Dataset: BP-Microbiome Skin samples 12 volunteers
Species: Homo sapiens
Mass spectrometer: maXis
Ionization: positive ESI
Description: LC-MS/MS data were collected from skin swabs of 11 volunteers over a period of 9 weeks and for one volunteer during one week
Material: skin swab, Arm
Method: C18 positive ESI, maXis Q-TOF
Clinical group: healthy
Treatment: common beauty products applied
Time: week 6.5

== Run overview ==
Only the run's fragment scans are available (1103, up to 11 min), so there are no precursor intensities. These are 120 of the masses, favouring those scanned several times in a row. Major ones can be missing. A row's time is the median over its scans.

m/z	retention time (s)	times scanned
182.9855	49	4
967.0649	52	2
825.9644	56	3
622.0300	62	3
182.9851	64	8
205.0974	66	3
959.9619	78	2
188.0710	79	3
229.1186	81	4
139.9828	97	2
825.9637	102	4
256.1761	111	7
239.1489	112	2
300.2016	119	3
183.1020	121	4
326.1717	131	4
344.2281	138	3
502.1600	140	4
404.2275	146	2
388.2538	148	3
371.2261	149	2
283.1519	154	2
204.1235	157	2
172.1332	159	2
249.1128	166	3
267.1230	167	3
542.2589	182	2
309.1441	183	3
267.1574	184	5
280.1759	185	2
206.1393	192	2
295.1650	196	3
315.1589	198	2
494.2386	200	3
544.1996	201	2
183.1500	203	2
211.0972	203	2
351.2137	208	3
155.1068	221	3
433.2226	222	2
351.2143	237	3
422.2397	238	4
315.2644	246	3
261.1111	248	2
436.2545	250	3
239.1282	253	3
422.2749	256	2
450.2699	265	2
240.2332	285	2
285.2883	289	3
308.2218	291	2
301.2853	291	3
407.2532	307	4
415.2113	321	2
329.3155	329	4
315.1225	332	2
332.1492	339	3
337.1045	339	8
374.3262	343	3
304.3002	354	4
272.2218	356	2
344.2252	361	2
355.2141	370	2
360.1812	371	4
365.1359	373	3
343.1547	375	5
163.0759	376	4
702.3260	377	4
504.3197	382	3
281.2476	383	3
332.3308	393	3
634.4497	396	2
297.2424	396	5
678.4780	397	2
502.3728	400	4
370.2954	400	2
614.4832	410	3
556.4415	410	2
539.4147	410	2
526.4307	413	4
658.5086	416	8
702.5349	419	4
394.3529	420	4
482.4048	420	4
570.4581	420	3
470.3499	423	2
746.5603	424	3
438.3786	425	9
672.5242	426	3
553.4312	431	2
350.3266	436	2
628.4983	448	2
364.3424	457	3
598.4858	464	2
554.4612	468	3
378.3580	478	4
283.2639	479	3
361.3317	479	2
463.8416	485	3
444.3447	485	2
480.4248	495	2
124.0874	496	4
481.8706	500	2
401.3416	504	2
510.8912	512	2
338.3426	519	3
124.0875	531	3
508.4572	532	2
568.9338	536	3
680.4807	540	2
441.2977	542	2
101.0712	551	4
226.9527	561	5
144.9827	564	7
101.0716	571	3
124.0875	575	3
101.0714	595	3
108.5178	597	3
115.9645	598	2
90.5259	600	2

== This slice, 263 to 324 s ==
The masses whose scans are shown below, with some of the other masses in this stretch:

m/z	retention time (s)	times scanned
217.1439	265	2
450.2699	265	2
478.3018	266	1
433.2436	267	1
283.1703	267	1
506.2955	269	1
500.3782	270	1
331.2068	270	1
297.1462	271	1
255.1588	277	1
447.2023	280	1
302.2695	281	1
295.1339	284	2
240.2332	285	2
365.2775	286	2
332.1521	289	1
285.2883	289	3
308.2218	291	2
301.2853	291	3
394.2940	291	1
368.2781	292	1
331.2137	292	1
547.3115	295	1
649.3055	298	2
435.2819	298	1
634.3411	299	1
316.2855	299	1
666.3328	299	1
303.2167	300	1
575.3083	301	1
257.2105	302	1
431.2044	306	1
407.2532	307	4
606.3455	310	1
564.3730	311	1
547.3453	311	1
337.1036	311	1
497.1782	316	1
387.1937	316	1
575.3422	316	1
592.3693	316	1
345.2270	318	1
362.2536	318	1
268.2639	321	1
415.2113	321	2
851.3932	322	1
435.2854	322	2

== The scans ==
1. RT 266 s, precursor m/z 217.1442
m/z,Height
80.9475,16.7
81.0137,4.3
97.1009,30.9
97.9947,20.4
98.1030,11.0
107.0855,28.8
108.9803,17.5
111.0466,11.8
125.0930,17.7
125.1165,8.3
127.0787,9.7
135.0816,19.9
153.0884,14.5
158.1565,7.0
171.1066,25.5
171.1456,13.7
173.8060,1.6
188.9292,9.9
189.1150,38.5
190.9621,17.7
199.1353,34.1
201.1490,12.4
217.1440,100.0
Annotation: Tentative composition C11H21O4+.

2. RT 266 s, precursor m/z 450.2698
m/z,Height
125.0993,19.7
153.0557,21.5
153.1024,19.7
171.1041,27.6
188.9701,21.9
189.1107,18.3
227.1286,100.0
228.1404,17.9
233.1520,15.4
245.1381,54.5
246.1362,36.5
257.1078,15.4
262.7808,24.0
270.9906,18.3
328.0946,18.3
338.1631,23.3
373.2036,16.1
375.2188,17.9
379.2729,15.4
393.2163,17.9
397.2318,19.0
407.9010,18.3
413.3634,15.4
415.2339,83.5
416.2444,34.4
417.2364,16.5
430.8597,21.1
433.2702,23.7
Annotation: Ion formula C21H40NO9+; adduct and structure open. A better scan would help confirm this.

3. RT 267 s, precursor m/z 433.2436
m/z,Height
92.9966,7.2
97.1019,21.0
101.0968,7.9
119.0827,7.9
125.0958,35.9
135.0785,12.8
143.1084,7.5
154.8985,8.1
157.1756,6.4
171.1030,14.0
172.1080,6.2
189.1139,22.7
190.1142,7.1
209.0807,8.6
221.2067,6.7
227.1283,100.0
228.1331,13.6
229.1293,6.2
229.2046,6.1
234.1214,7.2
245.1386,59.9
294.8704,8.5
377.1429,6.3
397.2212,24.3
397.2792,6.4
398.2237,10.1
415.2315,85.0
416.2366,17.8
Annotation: Tentative composition C21H37O9+.
Fragment ions: m/z 415.2315 C21H35O8+ (H2O lost); m/z 397.2212 C21H33O7+ (2 H2O lost); m/z 245.1386 C12H21O5+; m/z 227.1283 C12H19O4+; m/z 209.0807 C11H13O4+; m/z 125.0958 C8H13O+; m/z 101.0968 C6H13O+; m/z 97.1019 C7H13+

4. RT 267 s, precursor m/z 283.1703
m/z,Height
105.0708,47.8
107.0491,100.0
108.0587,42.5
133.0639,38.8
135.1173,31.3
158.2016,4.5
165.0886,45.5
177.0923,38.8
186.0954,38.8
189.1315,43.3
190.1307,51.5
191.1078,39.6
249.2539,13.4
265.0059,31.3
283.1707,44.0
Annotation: Tentative composition C19H23O2+. A better scan would help confirm this. Confidence 0.89.
Fragment ions: m/z 283.1707 C19H23O2+ (precursor); m/z 191.1078 C12H15O2+ (C7H8 lost); m/z 177.0923 C11H13O2+; m/z 135.1173 C10H15+; m/z 133.0639 C9H9O+; m/z 107.0491 C7H7O+; m/z 105.0708 C8H9+

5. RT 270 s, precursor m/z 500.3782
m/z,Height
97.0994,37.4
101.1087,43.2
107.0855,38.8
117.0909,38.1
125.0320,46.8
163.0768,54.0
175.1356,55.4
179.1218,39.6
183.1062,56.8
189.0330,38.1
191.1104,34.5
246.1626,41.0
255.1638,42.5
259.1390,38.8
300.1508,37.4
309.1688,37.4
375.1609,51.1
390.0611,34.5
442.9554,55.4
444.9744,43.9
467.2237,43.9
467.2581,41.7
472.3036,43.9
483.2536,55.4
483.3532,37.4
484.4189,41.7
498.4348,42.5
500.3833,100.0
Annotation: Tentative composition C24H54NO9+. Another ion of the same compound would help confirm this. Some main peaks are unassigned, so the spectrum may be mixed.

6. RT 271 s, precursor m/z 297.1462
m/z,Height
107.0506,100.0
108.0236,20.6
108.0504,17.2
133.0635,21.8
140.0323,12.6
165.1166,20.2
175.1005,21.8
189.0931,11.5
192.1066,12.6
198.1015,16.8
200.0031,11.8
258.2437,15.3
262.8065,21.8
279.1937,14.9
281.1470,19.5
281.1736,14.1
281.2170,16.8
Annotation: Tentative composition C19H21O3+. A better scan would help confirm this. Some main peaks are unassigned, so the spectrum may be mixed.

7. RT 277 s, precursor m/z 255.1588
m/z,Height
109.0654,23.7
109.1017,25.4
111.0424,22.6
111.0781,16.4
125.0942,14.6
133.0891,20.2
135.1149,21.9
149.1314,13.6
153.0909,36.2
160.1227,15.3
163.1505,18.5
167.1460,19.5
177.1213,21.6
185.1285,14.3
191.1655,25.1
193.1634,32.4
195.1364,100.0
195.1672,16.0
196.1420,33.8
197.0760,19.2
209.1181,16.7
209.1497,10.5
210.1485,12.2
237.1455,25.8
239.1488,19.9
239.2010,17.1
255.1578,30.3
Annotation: Tentative composition C14H23O4+. Some main peaks are unassigned, so the spectrum may be mixed.

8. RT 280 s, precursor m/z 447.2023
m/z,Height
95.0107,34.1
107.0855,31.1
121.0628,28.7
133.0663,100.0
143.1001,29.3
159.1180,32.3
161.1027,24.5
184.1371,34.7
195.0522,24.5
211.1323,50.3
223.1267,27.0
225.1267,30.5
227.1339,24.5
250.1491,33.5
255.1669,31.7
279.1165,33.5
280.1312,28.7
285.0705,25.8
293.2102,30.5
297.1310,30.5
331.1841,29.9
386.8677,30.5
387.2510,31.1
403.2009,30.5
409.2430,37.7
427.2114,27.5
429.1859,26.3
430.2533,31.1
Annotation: Tentative composition C24H31O8+. A better scan would help confirm this. Some main peaks are unassigned, so the spectrum may be mixed.

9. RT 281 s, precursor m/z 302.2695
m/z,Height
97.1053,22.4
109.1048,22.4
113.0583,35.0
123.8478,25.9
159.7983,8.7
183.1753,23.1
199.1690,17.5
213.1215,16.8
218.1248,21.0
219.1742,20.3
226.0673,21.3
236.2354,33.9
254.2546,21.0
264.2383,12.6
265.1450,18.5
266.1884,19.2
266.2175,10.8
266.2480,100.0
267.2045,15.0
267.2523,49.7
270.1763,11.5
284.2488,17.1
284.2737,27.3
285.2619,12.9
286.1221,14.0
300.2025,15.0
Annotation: Tentative composition C17H36NO3+. Some main peaks are unassigned, so the spectrum may be mixed.

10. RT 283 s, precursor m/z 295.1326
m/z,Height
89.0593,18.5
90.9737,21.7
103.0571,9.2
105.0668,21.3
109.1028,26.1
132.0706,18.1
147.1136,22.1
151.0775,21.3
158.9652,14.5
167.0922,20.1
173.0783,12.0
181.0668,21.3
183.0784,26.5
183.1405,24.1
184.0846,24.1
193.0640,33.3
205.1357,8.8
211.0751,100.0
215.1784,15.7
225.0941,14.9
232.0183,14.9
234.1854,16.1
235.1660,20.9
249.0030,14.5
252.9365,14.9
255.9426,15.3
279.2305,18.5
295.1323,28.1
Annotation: Tentative composition C19H19O3+. Another ion of the same compound would help confirm this. Some main peaks are unassigned, so the spectrum may be mixed.

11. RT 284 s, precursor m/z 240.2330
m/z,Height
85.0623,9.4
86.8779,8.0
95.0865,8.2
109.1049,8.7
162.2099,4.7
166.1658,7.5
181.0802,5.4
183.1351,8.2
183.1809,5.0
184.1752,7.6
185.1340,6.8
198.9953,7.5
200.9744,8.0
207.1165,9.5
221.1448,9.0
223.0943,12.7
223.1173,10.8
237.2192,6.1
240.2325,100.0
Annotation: Ion formula C15H30NO+; adduct and structure open. Possibly formed in the source.

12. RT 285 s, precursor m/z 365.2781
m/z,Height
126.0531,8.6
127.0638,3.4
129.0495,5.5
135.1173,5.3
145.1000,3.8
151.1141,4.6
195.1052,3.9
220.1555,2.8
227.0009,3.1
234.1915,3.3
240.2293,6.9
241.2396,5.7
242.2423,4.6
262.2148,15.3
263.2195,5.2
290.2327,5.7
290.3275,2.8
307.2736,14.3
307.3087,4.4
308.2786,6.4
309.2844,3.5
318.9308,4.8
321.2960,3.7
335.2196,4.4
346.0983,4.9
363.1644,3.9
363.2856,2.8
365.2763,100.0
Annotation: Lauramidopropyl betaine, CCCCCCCCCCCC(=O)NCCC[N+](C)(C)CC(=O)[O-] or a close isomer (C19H38N2O3, [M+Na]+). Confidence 1.00.
Fragment ions: m/z 365.2763 C19H38N2NaO3+ (precursor); m/z 135.1173 C10H15+; m/z 126.0531 C4H9NNaO2+

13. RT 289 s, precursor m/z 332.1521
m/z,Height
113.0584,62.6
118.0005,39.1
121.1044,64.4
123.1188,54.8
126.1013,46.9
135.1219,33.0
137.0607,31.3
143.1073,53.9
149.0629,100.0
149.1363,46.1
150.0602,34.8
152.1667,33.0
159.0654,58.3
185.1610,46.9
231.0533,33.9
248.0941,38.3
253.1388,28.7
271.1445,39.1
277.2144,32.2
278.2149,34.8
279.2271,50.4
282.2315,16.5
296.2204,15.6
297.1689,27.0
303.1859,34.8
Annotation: Tentative composition C18H22NO5+. A better scan would help confirm this. Some main peaks are unassigned, so the spectrum may be mixed.

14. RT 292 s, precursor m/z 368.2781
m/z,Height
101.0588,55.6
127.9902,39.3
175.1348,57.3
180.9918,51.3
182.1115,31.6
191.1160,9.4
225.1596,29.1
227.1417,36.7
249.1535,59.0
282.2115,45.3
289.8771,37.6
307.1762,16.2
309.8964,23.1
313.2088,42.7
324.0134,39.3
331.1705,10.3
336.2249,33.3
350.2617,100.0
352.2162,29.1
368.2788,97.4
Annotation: Tentative composition C21H38NO4+. A better scan would help confirm this. Some main peaks are unassigned, so the spectrum may be mixed.

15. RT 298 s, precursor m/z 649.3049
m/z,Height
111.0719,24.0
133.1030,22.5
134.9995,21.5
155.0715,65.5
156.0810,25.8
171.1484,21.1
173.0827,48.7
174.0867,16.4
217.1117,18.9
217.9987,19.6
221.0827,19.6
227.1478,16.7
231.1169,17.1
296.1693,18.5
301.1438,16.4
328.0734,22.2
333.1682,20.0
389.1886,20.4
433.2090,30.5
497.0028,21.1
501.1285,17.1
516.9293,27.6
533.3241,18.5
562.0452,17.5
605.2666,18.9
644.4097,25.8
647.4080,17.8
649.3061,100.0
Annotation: Tentative composition C30H49O15+. Another ion of the same compound would help confirm this. Some main peaks are unassigned, so the spectrum may be mixed.

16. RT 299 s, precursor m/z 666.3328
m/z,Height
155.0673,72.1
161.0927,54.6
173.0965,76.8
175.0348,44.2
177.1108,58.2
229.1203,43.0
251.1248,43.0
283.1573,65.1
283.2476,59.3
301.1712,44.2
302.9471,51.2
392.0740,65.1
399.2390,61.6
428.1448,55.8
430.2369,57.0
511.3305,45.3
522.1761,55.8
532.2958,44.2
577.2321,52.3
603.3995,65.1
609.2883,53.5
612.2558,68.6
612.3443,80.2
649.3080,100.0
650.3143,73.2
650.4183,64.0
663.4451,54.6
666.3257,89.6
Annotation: Ion formula C30H52NO15+; adduct and structure open. A better scan would help confirm this.

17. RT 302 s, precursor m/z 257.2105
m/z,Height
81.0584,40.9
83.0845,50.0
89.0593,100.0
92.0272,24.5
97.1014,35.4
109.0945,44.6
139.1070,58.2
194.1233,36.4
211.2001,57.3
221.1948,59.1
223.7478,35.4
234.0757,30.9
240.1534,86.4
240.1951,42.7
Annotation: Fragments with one fitting formula: 97.1014 C7H13+, 89.0593 C4H9O2+, 83.0845 C6H11+. Possible markers: 89.0593 (polyethylene glycol unit). Formula: undetermined. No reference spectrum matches.

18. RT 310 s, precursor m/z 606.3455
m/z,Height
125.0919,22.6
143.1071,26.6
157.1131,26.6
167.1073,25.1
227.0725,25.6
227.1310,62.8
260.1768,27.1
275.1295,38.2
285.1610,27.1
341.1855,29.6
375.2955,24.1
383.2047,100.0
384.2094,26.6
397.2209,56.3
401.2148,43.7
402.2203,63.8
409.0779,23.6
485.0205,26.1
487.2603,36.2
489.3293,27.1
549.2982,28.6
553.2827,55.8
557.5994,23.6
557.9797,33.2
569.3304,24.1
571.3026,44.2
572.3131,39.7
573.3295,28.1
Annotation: Ion formula C29H52NO12+; adduct and structure open. A better scan would help confirm this.

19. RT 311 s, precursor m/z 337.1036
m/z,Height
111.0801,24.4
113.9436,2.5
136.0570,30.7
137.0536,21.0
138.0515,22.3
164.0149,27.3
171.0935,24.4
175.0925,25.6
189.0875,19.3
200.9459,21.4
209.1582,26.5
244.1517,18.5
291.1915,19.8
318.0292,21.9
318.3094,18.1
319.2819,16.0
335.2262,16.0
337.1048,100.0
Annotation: Tentative composition C18H18NaO5+. Another ion of the same compound would help confirm this. Some main peaks are unassigned, so the spectrum may be mixed.

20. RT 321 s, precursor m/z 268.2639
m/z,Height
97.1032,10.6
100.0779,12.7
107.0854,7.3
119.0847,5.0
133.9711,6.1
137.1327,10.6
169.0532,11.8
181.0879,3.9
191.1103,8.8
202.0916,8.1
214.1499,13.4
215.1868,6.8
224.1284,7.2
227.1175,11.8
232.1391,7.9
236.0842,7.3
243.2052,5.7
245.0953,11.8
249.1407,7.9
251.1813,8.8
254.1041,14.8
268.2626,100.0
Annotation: Tentative composition C17H34NO+. A better scan would help confirm this.

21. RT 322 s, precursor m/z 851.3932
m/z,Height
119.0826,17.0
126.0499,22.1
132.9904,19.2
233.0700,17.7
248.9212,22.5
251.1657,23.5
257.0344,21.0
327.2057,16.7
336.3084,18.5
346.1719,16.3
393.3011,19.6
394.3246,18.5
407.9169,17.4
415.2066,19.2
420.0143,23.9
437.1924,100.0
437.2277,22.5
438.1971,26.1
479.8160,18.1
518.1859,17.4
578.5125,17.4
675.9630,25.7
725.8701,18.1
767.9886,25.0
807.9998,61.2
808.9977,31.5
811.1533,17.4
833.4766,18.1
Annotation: Tentative composition C48H60NaO12+. Another ion of the same compound would help confirm this.

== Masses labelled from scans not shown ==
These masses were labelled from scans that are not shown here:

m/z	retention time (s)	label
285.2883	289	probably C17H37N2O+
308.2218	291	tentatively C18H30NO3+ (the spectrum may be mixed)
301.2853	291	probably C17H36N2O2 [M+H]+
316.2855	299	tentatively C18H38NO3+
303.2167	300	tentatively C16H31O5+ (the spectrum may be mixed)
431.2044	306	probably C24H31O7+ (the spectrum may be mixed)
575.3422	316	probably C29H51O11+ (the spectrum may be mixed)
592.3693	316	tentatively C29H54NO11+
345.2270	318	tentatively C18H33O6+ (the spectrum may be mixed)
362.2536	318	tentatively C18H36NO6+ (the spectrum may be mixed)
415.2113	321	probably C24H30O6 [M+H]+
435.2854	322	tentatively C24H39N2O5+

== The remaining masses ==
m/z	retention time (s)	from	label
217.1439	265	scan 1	tentatively C11H21O4+
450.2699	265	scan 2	probably C21H40NO9+
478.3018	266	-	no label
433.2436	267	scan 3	tentatively C21H37O9+
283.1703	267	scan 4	tentatively C19H23O2+
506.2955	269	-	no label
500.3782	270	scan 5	tentatively C24H54NO9+ (the spectrum may be mixed)
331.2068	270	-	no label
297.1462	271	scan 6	tentatively C19H21O3+ (the spectrum may be mixed)
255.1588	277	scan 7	tentatively C14H23O4+ (the spectrum may be mixed)
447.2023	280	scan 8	tentatively C24H31O8+ (the spectrum may be mixed)
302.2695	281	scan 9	tentatively C17H36NO3+ (the spectrum may be mixed)
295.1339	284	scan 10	tentatively C19H19O3+ (the spectrum may be mixed)
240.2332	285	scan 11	probably C15H30NO+
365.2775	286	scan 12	Lauramidopropyl betaine or an isomer, C19H38N2O3 [M+Na]+, usually a lab contaminant
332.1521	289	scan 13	tentatively C18H22NO5+ (the spectrum may be mixed)
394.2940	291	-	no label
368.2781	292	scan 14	tentatively C21H38NO4+ (the spectrum may be mixed)
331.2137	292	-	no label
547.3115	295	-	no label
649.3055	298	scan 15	tentatively C30H49O15+ (the spectrum may be mixed)
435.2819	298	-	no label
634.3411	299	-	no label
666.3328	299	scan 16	probably C30H52NO15+
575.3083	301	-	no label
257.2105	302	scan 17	no label
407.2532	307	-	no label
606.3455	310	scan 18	probably C29H52NO12+
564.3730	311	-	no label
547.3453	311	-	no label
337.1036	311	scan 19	tentatively C18H18NaO5+ (the spectrum may be mixed)
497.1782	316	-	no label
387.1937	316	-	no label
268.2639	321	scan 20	tentatively C17H34NO+
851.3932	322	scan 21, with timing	probably [2M+Na]+ of the molecule that gives 415.2113 (C24H30O6)

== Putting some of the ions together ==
- At 321 s, 2 masses probably come from one molecule, C24H30O6: 415.2113 [M+H]+ and 851.3932 [2M+Na]+.